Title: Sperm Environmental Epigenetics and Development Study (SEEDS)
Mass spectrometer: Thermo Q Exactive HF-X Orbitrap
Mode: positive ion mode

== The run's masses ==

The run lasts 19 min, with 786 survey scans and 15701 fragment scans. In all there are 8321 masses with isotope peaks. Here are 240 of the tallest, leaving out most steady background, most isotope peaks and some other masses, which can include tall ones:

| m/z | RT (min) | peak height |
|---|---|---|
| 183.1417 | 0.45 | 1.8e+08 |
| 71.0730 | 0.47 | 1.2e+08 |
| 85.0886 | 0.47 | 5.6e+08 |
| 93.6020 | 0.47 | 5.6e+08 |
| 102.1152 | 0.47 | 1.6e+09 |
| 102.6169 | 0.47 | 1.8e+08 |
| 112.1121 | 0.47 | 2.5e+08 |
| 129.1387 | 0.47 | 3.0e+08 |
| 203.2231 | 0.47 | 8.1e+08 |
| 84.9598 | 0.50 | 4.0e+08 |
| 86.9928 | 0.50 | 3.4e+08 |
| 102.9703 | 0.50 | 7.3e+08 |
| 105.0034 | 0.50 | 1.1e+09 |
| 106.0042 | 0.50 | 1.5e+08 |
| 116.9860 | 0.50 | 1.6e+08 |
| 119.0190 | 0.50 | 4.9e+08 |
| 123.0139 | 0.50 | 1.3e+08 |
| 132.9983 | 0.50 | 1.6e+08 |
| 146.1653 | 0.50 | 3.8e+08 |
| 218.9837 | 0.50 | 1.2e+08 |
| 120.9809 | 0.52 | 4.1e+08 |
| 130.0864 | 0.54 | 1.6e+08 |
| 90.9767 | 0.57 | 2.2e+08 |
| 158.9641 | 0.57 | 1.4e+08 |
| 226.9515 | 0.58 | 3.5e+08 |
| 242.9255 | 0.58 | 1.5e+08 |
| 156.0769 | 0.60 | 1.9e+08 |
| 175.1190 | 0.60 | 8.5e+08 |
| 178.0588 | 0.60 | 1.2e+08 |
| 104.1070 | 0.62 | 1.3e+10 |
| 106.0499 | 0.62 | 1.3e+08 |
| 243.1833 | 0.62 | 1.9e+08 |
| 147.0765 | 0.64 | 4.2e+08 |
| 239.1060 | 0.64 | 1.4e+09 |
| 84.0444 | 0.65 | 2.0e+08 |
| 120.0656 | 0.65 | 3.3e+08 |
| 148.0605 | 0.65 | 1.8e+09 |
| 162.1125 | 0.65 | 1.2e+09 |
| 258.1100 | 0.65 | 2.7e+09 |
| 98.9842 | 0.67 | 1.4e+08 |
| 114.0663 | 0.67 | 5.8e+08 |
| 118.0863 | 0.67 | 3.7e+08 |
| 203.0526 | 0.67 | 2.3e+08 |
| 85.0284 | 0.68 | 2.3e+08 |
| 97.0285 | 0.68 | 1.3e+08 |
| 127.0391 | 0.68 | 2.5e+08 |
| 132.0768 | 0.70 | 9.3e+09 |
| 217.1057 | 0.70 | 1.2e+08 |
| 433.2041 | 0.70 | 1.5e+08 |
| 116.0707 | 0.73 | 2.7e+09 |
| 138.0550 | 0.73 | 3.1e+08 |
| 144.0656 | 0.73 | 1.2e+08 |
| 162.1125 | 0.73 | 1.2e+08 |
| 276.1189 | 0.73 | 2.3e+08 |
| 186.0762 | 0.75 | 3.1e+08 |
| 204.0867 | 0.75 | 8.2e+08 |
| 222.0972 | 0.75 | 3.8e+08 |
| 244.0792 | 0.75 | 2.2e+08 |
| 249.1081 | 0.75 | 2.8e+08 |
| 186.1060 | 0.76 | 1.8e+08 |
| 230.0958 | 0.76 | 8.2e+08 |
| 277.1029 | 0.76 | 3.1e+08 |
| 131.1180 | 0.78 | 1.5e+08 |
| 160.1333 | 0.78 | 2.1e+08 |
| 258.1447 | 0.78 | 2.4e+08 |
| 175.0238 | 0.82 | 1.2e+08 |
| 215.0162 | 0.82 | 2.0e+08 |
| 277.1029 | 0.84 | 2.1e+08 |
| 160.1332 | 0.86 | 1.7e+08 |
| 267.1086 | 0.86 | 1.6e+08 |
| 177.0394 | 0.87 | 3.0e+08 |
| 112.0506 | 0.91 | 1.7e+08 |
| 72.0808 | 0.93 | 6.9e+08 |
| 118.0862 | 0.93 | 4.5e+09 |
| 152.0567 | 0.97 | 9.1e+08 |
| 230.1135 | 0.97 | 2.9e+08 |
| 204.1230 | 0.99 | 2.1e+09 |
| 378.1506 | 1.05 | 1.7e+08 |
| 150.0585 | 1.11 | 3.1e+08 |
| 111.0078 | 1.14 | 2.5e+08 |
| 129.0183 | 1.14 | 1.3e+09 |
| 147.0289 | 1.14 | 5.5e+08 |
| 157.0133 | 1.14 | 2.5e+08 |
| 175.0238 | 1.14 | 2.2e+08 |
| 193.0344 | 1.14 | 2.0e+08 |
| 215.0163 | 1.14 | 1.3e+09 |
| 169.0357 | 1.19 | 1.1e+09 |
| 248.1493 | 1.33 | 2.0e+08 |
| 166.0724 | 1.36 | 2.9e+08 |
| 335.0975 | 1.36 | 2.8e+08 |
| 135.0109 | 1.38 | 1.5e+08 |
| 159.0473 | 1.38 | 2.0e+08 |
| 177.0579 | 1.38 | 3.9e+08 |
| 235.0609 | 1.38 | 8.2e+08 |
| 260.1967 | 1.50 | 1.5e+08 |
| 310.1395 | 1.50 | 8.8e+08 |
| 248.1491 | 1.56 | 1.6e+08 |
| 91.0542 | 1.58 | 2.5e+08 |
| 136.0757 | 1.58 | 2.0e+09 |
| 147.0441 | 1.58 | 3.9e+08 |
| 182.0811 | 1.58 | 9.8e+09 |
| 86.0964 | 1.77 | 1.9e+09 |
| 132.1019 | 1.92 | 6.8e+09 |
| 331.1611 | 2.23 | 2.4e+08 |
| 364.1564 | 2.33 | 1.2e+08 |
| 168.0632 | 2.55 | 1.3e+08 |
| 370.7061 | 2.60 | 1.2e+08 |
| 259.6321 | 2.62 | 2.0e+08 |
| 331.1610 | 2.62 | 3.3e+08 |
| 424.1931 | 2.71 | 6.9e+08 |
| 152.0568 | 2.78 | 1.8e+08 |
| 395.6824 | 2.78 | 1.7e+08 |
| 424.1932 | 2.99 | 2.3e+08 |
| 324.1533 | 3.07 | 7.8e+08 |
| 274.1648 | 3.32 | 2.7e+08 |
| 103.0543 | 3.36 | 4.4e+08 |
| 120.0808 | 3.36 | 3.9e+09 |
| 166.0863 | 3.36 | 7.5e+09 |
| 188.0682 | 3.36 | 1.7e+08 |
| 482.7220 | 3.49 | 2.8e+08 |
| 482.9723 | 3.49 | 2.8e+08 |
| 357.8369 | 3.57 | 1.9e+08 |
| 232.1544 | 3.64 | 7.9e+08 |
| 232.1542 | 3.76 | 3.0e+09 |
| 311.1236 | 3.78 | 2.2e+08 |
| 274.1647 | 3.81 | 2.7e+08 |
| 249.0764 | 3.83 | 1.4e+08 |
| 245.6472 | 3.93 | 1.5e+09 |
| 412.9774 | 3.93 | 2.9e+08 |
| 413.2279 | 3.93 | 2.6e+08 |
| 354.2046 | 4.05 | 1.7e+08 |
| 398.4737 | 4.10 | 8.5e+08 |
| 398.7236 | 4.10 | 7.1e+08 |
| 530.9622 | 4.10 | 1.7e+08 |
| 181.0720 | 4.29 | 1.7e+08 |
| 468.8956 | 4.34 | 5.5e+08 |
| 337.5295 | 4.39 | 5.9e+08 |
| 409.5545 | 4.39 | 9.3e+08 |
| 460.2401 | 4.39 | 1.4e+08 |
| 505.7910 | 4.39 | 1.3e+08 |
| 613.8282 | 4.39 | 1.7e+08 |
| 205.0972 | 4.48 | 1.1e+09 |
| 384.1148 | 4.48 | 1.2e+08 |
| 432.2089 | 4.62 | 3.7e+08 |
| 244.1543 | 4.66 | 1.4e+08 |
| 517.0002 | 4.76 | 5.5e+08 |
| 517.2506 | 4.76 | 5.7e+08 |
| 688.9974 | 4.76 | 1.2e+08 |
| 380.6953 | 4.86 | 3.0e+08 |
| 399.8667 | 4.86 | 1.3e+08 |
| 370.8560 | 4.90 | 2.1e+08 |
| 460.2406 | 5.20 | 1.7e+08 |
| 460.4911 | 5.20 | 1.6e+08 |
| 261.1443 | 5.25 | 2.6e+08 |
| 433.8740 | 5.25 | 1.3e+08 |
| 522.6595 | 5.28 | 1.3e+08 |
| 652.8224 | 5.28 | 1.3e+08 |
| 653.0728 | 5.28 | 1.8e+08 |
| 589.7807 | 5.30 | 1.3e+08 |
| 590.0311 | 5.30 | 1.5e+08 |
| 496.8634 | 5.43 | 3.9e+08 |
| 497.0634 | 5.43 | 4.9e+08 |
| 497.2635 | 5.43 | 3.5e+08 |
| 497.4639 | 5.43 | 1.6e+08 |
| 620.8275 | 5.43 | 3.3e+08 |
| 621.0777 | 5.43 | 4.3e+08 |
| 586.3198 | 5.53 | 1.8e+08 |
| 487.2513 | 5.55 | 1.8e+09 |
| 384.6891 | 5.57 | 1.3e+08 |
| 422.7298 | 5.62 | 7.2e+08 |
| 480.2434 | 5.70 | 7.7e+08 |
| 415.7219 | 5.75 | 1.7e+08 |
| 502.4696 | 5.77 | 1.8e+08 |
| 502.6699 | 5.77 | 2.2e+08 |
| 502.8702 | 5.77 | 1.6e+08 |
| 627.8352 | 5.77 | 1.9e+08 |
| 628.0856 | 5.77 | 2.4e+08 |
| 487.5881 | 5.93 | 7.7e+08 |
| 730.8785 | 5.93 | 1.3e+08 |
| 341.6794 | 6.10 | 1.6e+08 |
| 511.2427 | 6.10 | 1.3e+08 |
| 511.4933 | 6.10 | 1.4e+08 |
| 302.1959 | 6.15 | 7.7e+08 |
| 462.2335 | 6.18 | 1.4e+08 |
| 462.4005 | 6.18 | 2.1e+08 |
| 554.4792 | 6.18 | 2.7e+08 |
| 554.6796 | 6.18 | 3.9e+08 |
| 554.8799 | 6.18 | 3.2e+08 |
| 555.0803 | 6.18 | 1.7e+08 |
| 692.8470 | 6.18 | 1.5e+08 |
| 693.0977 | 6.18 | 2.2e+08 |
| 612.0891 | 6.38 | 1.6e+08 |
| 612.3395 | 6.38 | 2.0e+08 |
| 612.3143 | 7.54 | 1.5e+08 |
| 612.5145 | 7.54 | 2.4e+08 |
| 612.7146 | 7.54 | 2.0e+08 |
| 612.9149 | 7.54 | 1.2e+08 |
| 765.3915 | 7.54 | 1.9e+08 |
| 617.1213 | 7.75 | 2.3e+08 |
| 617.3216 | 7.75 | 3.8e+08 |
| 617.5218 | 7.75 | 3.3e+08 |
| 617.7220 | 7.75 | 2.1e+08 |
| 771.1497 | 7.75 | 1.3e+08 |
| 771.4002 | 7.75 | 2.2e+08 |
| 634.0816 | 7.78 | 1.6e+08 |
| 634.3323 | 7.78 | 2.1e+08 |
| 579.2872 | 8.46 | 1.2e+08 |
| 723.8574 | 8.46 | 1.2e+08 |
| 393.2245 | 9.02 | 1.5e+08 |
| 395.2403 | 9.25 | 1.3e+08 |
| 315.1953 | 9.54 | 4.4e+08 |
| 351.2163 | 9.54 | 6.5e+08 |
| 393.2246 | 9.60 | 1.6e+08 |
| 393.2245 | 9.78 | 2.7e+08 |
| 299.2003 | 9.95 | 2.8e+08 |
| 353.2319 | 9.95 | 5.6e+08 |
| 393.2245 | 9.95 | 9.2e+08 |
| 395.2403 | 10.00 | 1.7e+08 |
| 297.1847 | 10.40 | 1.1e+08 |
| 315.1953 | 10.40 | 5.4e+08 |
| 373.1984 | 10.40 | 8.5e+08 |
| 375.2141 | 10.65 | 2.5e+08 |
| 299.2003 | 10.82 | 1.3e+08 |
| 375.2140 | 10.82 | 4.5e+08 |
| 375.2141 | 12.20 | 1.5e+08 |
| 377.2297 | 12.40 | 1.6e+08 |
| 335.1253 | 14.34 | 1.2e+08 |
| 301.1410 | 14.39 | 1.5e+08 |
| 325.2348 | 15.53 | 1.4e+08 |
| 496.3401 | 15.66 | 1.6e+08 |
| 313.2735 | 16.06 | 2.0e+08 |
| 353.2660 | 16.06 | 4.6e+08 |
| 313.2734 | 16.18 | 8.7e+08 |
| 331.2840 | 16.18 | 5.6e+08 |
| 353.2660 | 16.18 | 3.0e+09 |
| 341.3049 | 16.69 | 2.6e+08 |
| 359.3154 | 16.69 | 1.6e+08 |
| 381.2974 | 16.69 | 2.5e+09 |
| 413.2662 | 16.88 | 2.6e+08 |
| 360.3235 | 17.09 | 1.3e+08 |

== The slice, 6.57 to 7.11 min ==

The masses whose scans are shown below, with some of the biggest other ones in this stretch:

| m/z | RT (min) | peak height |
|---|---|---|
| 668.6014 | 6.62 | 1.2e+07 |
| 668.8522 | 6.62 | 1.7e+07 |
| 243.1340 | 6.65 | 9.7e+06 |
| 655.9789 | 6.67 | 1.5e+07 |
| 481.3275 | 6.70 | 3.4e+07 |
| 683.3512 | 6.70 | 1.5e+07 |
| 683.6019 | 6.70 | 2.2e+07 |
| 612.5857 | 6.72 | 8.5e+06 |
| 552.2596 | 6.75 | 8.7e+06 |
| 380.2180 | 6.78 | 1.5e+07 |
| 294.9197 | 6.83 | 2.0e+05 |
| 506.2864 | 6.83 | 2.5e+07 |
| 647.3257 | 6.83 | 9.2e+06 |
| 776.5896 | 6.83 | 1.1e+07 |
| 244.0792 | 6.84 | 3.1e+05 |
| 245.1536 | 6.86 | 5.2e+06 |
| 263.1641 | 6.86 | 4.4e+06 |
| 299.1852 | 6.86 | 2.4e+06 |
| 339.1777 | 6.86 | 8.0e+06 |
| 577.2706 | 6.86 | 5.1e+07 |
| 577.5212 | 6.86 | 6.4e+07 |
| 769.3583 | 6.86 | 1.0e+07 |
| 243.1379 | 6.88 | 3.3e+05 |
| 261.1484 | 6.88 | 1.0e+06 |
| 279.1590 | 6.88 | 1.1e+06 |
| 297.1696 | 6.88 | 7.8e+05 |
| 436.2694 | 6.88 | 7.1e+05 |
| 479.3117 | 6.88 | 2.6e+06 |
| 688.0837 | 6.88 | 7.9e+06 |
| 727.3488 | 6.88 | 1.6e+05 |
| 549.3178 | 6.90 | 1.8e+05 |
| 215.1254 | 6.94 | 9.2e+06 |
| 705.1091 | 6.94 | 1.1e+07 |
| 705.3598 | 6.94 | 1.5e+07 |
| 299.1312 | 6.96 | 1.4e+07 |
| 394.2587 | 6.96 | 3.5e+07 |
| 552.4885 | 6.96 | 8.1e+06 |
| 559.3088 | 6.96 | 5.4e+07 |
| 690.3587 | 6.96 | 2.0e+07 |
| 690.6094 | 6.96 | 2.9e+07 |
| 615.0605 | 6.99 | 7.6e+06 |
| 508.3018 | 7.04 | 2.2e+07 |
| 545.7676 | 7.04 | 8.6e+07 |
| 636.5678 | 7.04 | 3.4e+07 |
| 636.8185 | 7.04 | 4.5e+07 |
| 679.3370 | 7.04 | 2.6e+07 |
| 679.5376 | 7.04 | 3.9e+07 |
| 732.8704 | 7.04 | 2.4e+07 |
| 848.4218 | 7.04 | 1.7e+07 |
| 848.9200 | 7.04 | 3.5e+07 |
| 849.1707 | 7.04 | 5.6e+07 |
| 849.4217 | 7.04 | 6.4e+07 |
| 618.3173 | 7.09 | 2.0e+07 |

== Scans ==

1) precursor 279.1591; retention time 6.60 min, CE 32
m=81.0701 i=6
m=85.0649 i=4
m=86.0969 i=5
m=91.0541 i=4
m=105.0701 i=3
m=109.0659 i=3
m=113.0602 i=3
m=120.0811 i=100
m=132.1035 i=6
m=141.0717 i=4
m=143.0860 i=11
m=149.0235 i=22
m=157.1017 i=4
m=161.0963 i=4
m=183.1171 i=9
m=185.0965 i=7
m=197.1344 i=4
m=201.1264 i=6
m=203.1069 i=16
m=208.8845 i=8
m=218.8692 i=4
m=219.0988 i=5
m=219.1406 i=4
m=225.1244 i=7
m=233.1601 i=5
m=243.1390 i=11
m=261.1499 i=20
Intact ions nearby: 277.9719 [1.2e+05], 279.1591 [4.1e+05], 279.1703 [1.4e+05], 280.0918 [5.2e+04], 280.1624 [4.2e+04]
Neutral losses: H2O to 261.1499, 2 H2O to 243.1390. Small ions: 143.0860 C11H11+, 120.0811 C8H10N+, 86.0969 C5H12N+, 81.0701 C6H9+. Commonly read as 120.0811 (phenylalanine immonium), though other structures fit. Ranked ion formulas (unconfirmed): C10H24N4O3P+, score 0.22. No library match.

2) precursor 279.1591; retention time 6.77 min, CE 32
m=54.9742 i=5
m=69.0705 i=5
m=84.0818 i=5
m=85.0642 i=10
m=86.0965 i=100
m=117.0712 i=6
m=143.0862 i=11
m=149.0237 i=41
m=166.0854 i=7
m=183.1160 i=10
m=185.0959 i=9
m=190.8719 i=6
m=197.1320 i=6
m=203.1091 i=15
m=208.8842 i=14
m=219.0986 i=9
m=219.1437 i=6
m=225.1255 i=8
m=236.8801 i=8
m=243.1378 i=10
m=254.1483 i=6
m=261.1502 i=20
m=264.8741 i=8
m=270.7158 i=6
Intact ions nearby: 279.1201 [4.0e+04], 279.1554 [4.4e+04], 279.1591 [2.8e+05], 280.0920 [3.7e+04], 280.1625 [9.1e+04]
Neutral losses: 2 H2O to 243.1378. Small ions: 143.0862 C11H11+, 86.0965 C5H12N+, 69.0705 C5H9+. Commonly read as 86.0965 (leucine or isoleucine immonium), though other structures fit. Formula: undetermined. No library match.

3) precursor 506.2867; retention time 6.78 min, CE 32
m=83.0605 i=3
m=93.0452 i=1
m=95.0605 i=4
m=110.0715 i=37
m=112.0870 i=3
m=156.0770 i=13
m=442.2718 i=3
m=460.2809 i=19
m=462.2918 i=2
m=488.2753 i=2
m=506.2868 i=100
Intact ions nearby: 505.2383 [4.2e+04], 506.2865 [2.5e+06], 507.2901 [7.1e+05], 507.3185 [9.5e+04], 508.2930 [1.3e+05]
Ion C26H40N3O7+, likely [M+H]+ of C26H39N3O7; structure open.
Assigned peaks: 83.0605: C4H7N2+; 95.0605: C5H7N2+; 110.0715: C5H8N3+; 112.0870: C5H10N3+; 156.0770: C6H10N3O2+; 442.2718: C25H36N3O4+ loss of CH2O2 + H2O; 460.2809: C25H38N3O5+ loss of CH2O2; 488.2753: C26H38N3O6+ loss of H2O; 506.2868: C26H40N3O7+ (precursor)

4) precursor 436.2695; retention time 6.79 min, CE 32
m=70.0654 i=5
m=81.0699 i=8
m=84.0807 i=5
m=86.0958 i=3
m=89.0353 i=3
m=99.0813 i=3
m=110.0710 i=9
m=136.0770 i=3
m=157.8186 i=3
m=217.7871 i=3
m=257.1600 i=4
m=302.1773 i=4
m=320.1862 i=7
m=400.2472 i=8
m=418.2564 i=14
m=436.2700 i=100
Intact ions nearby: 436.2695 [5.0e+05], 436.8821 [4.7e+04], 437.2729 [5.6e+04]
Best ion formula, uncertain: C24H38NO6+.

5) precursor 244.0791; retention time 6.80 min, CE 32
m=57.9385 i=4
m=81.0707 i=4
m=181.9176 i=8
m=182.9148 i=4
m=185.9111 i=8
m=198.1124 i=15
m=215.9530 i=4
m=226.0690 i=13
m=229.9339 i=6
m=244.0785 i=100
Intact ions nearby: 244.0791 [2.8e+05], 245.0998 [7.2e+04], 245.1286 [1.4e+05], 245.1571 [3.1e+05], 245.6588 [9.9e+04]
Best ion formula, uncertain: C8H15NNaO6+. This scan alone may not settle the call.

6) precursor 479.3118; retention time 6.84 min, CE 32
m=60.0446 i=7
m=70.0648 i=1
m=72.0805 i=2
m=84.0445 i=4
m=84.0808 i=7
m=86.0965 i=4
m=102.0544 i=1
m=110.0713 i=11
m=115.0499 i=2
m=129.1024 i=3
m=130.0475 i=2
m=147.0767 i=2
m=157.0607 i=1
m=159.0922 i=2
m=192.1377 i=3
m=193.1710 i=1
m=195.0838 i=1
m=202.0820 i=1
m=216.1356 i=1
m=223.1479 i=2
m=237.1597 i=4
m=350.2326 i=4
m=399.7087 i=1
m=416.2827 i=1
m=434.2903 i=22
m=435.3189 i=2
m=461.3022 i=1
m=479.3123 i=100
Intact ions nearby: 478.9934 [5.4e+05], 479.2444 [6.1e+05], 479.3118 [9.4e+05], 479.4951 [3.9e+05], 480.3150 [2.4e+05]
Composition C26H43N2O6+; not identified further. This scan alone may not settle the call. The spectrum may be mixed.
Assigned peaks: 60.0446: C2H6NO+; 70.0648: C4H8N+; 72.0805: C4H10N+; 84.0445: C4H6NO+; 84.0808: C5H10N+; 86.0965: C5H12N+; 102.0544: C4H8NO2+; 115.0499: C4H7N2O2+; 129.1024: C6H13N2O+; 147.0767: C5H11N2O3+; 157.0607: C6H9N2O3+; 159.0922: C10H11N2+; 192.1377: C12H18NO+; 193.1710: C12H21N2+; 223.1479: C17H19+; 237.1597: C13H21N2O2+; 350.2326: C20H32NO4+ loss of C6H11NO2; 434.2903: C25H40NO5+ loss of CH3NO; 461.3022: C26H41N2O5+ loss of H2O; 479.3123: C26H43N2O6+ (precursor)

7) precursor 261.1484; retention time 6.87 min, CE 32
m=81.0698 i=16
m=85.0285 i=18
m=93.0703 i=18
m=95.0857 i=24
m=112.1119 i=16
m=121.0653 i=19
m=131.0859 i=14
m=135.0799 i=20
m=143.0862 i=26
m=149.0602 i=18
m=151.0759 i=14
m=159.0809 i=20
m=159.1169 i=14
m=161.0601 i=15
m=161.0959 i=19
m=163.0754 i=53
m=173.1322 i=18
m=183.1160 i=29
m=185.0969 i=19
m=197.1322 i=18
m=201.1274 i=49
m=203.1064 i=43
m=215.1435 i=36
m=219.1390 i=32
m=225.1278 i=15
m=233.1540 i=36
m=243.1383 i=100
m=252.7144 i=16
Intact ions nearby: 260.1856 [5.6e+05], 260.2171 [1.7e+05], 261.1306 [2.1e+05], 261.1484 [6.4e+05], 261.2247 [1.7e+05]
Neutral losses: H2O to 243.1383, CO to 233.1540, CH2O2 to 215.1435, C2H4O2 to 201.1274. Small ions: 173.1322 C13H17+, 159.1169 C12H15+, 151.0759 C9H11O2+, 143.0862 C11H11+, 131.0859 C10H11+, 121.0653 C8H9O+, 112.1119 C7H14N+, 95.0857 C7H11+, 93.0703 C7H9+, 85.0285 C4H5O2+, 81.0698 C6H9+. Formula: undetermined. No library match. The spectrum may be mixed.

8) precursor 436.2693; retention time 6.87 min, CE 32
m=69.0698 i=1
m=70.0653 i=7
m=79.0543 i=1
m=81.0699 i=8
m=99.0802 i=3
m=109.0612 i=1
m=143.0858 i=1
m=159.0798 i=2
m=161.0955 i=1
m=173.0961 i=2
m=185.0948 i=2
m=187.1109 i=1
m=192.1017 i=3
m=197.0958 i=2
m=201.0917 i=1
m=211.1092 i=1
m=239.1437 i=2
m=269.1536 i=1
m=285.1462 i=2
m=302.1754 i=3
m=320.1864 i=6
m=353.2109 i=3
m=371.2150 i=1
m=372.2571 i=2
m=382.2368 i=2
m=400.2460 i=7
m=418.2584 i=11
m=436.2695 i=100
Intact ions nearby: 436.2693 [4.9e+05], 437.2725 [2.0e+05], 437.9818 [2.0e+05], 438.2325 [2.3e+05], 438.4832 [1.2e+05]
Composition C24H38NO6+; not identified further.
Assigned peaks: 69.0698: C5H9+; 70.0653: C4H8N+; 79.0543: C6H7+; 81.0699: C6H9+; 99.0802: C6H11O+; 143.0858: C11H11+; 159.0798: C11H11O+; 161.0955: C11H13O+; 173.0961: C12H13O+; 192.1017: C11H14NO2+; 197.0958: C14H13O+; 201.0917: C13H13O2+; 239.1437: C17H19O+; 302.1754: C18H24NO3+ loss of C6H14O3; 320.1864: C18H26NO4+ loss of C6H12O2; 353.2109: C23H29O3+; 382.2368: C24H32NO3+ loss of 3 H2O; 418.2584: C24H36NO5+ loss of H2O; 436.2695: C24H38NO6+ (precursor)

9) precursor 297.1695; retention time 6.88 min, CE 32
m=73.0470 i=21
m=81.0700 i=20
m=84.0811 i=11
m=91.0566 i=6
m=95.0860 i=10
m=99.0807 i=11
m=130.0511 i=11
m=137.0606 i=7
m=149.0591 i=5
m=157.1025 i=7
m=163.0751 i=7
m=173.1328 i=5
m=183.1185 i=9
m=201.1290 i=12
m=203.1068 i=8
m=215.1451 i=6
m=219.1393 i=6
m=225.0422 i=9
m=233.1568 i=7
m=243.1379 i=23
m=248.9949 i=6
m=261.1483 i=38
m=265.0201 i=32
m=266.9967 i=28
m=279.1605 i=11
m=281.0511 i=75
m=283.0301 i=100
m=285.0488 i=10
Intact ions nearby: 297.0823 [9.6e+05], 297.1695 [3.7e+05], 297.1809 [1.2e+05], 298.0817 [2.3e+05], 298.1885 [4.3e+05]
Neutral losses: 2 H2O to 261.1483. Small ions: 173.1328 C13H17+, 99.0807 C6H11O+, 95.0860 C7H11+, 84.0811 C5H10N+, 81.0700 C6H9+. Formula: undetermined. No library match. The spectrum may be mixed.

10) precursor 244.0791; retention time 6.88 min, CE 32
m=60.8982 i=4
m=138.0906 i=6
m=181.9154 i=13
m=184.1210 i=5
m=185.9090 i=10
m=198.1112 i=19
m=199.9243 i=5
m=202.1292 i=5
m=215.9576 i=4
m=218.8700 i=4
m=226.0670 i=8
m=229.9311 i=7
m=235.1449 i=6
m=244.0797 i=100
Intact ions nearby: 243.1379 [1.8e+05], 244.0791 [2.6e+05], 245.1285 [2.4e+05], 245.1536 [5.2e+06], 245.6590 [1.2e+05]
Best ion formula, uncertain: C8H15NNaO6+. This scan alone may not settle the call.

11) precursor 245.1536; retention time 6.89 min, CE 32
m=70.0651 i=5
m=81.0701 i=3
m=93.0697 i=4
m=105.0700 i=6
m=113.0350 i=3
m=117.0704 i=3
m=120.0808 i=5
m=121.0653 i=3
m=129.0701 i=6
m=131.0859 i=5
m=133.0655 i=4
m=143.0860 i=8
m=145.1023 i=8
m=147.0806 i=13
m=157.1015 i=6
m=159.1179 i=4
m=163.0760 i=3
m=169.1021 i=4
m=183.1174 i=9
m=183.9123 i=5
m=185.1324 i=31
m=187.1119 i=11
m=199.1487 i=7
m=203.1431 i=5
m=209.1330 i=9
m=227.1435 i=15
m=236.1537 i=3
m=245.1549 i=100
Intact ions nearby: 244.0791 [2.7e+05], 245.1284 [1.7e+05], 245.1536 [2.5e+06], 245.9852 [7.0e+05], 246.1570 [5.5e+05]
Neutral losses: H2O to 227.1435, 2 H2O to 209.1330, CH2O2 to 199.1487, C2H4O2 to 185.1324. Small ions: 157.1015 C12H13+, 143.0860 C11H11+, 131.0859 C10H11+, 129.0701 C10H9+, 121.0653 C8H9O+, 117.0704 C9H9+, 105.0700 C8H9+, 93.0697 C7H9+, 81.0701 C6H9+, 70.0651 C4H8N+. Formula: undetermined. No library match.

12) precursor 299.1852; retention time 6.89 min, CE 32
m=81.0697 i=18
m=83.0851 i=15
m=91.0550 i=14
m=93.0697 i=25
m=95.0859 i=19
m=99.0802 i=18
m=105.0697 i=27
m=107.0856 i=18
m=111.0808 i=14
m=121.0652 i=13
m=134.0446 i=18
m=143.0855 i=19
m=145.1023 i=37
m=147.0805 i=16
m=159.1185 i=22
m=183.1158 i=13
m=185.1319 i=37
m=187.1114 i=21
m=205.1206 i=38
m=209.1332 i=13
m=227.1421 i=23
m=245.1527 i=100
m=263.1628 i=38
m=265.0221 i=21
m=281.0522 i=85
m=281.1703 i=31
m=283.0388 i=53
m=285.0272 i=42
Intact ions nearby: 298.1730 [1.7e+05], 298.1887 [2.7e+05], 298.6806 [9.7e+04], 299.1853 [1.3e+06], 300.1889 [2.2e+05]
Composition C16H27O5+; not identified further. This ion alone may not settle the call.

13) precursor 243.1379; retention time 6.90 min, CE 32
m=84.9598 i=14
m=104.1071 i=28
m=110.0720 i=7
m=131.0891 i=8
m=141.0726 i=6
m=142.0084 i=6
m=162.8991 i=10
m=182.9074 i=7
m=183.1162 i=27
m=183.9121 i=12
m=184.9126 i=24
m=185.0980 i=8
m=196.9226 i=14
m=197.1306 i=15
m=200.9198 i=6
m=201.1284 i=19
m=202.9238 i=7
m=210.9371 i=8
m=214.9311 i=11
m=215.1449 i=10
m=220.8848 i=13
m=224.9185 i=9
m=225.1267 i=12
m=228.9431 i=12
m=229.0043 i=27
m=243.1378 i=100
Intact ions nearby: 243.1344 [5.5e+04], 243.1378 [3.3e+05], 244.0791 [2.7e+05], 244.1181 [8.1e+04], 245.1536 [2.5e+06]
Composition C16H19O2+; not identified further. This scan alone may not settle the call.

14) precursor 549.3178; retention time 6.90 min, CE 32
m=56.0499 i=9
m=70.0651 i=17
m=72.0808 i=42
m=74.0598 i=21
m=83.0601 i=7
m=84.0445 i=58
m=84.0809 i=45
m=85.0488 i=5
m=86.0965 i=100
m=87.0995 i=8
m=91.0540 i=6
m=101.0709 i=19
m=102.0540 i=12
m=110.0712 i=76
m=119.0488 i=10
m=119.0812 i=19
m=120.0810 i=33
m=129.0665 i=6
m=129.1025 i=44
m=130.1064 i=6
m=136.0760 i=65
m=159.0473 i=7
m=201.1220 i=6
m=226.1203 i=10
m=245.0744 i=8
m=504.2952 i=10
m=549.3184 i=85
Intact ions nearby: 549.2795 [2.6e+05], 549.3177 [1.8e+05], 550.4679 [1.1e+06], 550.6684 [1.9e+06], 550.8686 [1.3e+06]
Small ions: 136.0760 C8H10NO+, 129.1025 C6H13N2O+, 129.0665 C5H9N2O2+, 120.0810 C8H10N+, 119.0812 C4H11N2O2+, 110.0712 C5H8N3+, 101.0709 C4H9N2O+, 91.0540 C7H7+, 86.0965 C5H12N+, 84.0809 C5H10N+, 84.0445 C4H6NO+, 83.0601 C4H7N2+, 74.0598 C3H8NO+, 72.0808 C4H10N+, 70.0651 C4H8N+, 56.0499 C3H6N+. Commonly read as 136.0760 (tyrosine immonium), 120.0810 (phenylalanine immonium), 110.0712 (histidine immonium), though other structures fit. Formula: undetermined. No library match. The spectrum may be mixed.

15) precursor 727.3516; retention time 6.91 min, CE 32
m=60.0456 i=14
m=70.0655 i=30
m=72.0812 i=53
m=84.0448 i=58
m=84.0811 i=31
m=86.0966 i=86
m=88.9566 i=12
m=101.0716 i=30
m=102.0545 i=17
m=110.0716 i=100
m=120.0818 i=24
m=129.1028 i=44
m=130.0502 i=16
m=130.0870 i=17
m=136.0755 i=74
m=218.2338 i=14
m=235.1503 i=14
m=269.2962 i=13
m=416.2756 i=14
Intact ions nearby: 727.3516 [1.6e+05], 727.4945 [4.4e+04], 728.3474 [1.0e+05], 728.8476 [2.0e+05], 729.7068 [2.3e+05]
Small ions: 136.0755 C8H10NO+, 130.0502 C5H8NO3+, 129.1028 C6H13N2O+, 110.0716 C5H8N3+, 102.0545 C4H8NO2+, 101.0716 C4H9N2O+, 86.0966 C5H12N+, 84.0811 C5H10N+, 84.0448 C4H6NO+, 72.0812 C4H10N+, 70.0655 C4H8N+. Commonly read as 136.0755 (tyrosine immonium), 110.0716 (histidine immonium), 86.0966 (leucine or isoleucine immonium), though other structures fit. Formula: undetermined. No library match.

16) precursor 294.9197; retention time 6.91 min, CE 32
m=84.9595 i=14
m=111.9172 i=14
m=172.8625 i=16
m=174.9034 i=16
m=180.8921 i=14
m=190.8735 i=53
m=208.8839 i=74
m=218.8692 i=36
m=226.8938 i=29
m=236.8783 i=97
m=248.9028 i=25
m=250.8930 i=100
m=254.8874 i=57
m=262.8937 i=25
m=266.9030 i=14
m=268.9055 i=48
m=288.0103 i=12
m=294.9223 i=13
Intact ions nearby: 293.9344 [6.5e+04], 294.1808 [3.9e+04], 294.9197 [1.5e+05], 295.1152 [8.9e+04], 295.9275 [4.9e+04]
Reads as inorganic or metal-containing ion.

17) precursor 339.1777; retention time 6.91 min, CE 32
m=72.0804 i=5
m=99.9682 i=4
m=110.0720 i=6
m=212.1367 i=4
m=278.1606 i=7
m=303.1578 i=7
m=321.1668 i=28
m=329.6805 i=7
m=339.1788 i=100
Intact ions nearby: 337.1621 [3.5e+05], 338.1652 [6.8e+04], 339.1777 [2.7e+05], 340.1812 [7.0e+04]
Neutral losses: H2O to 321.1668, 2 H2O to 303.1578. Small ions: 72.0804 C4H10N+. Formula: undetermined. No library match.

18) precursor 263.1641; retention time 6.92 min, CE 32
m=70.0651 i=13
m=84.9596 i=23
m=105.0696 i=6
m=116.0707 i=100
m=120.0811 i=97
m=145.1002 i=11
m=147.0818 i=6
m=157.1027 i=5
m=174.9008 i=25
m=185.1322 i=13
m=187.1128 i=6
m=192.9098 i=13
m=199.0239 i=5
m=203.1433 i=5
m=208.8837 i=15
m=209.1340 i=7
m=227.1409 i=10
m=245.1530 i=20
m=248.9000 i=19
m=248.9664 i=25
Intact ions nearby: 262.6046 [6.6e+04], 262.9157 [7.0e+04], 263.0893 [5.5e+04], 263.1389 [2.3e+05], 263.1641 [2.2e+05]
Small ions: 105.0696 C8H9+, 70.0651 C4H8N+. Formula: undetermined. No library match. The spectrum may be mixed.

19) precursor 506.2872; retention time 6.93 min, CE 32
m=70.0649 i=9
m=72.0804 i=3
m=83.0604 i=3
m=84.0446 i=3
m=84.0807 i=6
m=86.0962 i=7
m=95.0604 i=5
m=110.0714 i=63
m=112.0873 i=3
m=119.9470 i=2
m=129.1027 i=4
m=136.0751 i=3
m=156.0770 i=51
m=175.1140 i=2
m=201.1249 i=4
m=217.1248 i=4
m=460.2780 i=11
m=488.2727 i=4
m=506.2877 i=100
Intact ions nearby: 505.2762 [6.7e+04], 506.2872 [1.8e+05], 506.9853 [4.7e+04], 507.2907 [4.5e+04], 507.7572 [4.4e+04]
Best ion formula, uncertain: C26H40N3O7+.
Assigned peaks: 70.0649: C4H8N+; 72.0804: C4H10N+; 83.0604: C4H7N2+; 84.0446: C4H6NO+; 84.0807: C5H10N+; 86.0962: C5H12N+; 95.0604: C5H7N2+; 110.0714: C5H8N3+; 112.0873: C5H10N3+; 129.1027: C6H13N2O+; 136.0751: C8H10NO+; 156.0770: C6H10N3O2+; 506.2877: C26H40N3O7+ (precursor)

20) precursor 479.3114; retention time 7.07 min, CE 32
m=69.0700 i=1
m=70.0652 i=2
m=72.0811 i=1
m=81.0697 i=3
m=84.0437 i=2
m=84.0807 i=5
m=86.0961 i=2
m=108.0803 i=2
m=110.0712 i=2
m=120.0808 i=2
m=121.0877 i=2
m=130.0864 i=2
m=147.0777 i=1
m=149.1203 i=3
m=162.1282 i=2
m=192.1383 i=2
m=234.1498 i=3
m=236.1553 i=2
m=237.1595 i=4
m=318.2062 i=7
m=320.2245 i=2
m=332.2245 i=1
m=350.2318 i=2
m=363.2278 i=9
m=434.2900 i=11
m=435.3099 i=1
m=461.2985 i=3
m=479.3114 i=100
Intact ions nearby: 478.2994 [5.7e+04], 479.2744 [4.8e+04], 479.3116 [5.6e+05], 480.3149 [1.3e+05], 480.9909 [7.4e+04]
Composition C26H43N2O6+; not identified further. Likely class: Carboxylic acids and derivatives.
Assigned peaks: 69.0700: C5H9+; 70.0652: C4H8N+; 72.0811: C4H10N+; 81.0697: C6H9+; 84.0437: C4H6NO+; 84.0807: C5H10N+; 86.0961: C5H12N+; 108.0803: C7H10N+; 120.0808: C8H10N+; 130.0864: C6H12NO2+; 149.1203: C10H15N+•; 162.1282: C11H16N+; 192.1383: C12H18NO+; 234.1498: C14H20NO2+; 236.1553: C18H20+•; 237.1595: C13H21N2O2+; 318.2062: C19H28NO3+ loss of C7H15NO3; 332.2245: C23H28N2+•; 350.2318: C20H32NO4+ loss of C6H11NO2; 363.2278: C20H31N2O4+ loss of C6H12O2; 434.2900: C25H40NO5+ loss of CH3NO; 479.3114: C26H43N2O6+ (precursor)

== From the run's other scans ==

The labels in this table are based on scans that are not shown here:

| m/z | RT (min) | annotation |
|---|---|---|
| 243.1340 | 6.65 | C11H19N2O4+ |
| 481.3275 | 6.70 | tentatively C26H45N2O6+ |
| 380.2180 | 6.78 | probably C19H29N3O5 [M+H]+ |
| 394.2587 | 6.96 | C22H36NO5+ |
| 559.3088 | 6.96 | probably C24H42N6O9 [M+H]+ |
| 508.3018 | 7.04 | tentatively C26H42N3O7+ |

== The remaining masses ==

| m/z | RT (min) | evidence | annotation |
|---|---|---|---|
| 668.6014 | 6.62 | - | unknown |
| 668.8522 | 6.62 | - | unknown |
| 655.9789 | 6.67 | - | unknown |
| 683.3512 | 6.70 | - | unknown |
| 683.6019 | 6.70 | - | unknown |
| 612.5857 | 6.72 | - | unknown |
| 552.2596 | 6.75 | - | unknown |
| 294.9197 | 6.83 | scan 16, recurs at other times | probably an inorganic or metal-containing ion (perhaps background, or a peak's tail) |
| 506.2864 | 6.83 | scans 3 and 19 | probably C26H39N3O7 [M+H]+ |
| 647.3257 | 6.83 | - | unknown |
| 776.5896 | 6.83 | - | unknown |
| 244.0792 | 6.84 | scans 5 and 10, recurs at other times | tentatively C8H15NNaO6+ (perhaps background, or a peak's tail) |
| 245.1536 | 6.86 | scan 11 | unknown |
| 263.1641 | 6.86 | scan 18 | unknown |
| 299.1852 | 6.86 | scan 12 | probably C16H27O5+ |
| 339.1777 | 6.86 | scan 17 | unknown |
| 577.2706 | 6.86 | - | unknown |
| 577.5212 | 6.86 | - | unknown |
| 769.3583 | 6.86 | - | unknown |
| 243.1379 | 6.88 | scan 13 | probably C16H19O2+ |
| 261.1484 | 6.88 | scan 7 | unknown |
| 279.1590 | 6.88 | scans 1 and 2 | unknown |
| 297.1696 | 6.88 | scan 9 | unknown |
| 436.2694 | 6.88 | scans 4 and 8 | tentatively C24H38NO6+ |
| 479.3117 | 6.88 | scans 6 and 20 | probably C26H43N2O6+ (the spectrum may be mixed) |
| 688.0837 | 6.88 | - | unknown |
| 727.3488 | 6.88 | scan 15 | unknown |
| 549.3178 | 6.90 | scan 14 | unknown |
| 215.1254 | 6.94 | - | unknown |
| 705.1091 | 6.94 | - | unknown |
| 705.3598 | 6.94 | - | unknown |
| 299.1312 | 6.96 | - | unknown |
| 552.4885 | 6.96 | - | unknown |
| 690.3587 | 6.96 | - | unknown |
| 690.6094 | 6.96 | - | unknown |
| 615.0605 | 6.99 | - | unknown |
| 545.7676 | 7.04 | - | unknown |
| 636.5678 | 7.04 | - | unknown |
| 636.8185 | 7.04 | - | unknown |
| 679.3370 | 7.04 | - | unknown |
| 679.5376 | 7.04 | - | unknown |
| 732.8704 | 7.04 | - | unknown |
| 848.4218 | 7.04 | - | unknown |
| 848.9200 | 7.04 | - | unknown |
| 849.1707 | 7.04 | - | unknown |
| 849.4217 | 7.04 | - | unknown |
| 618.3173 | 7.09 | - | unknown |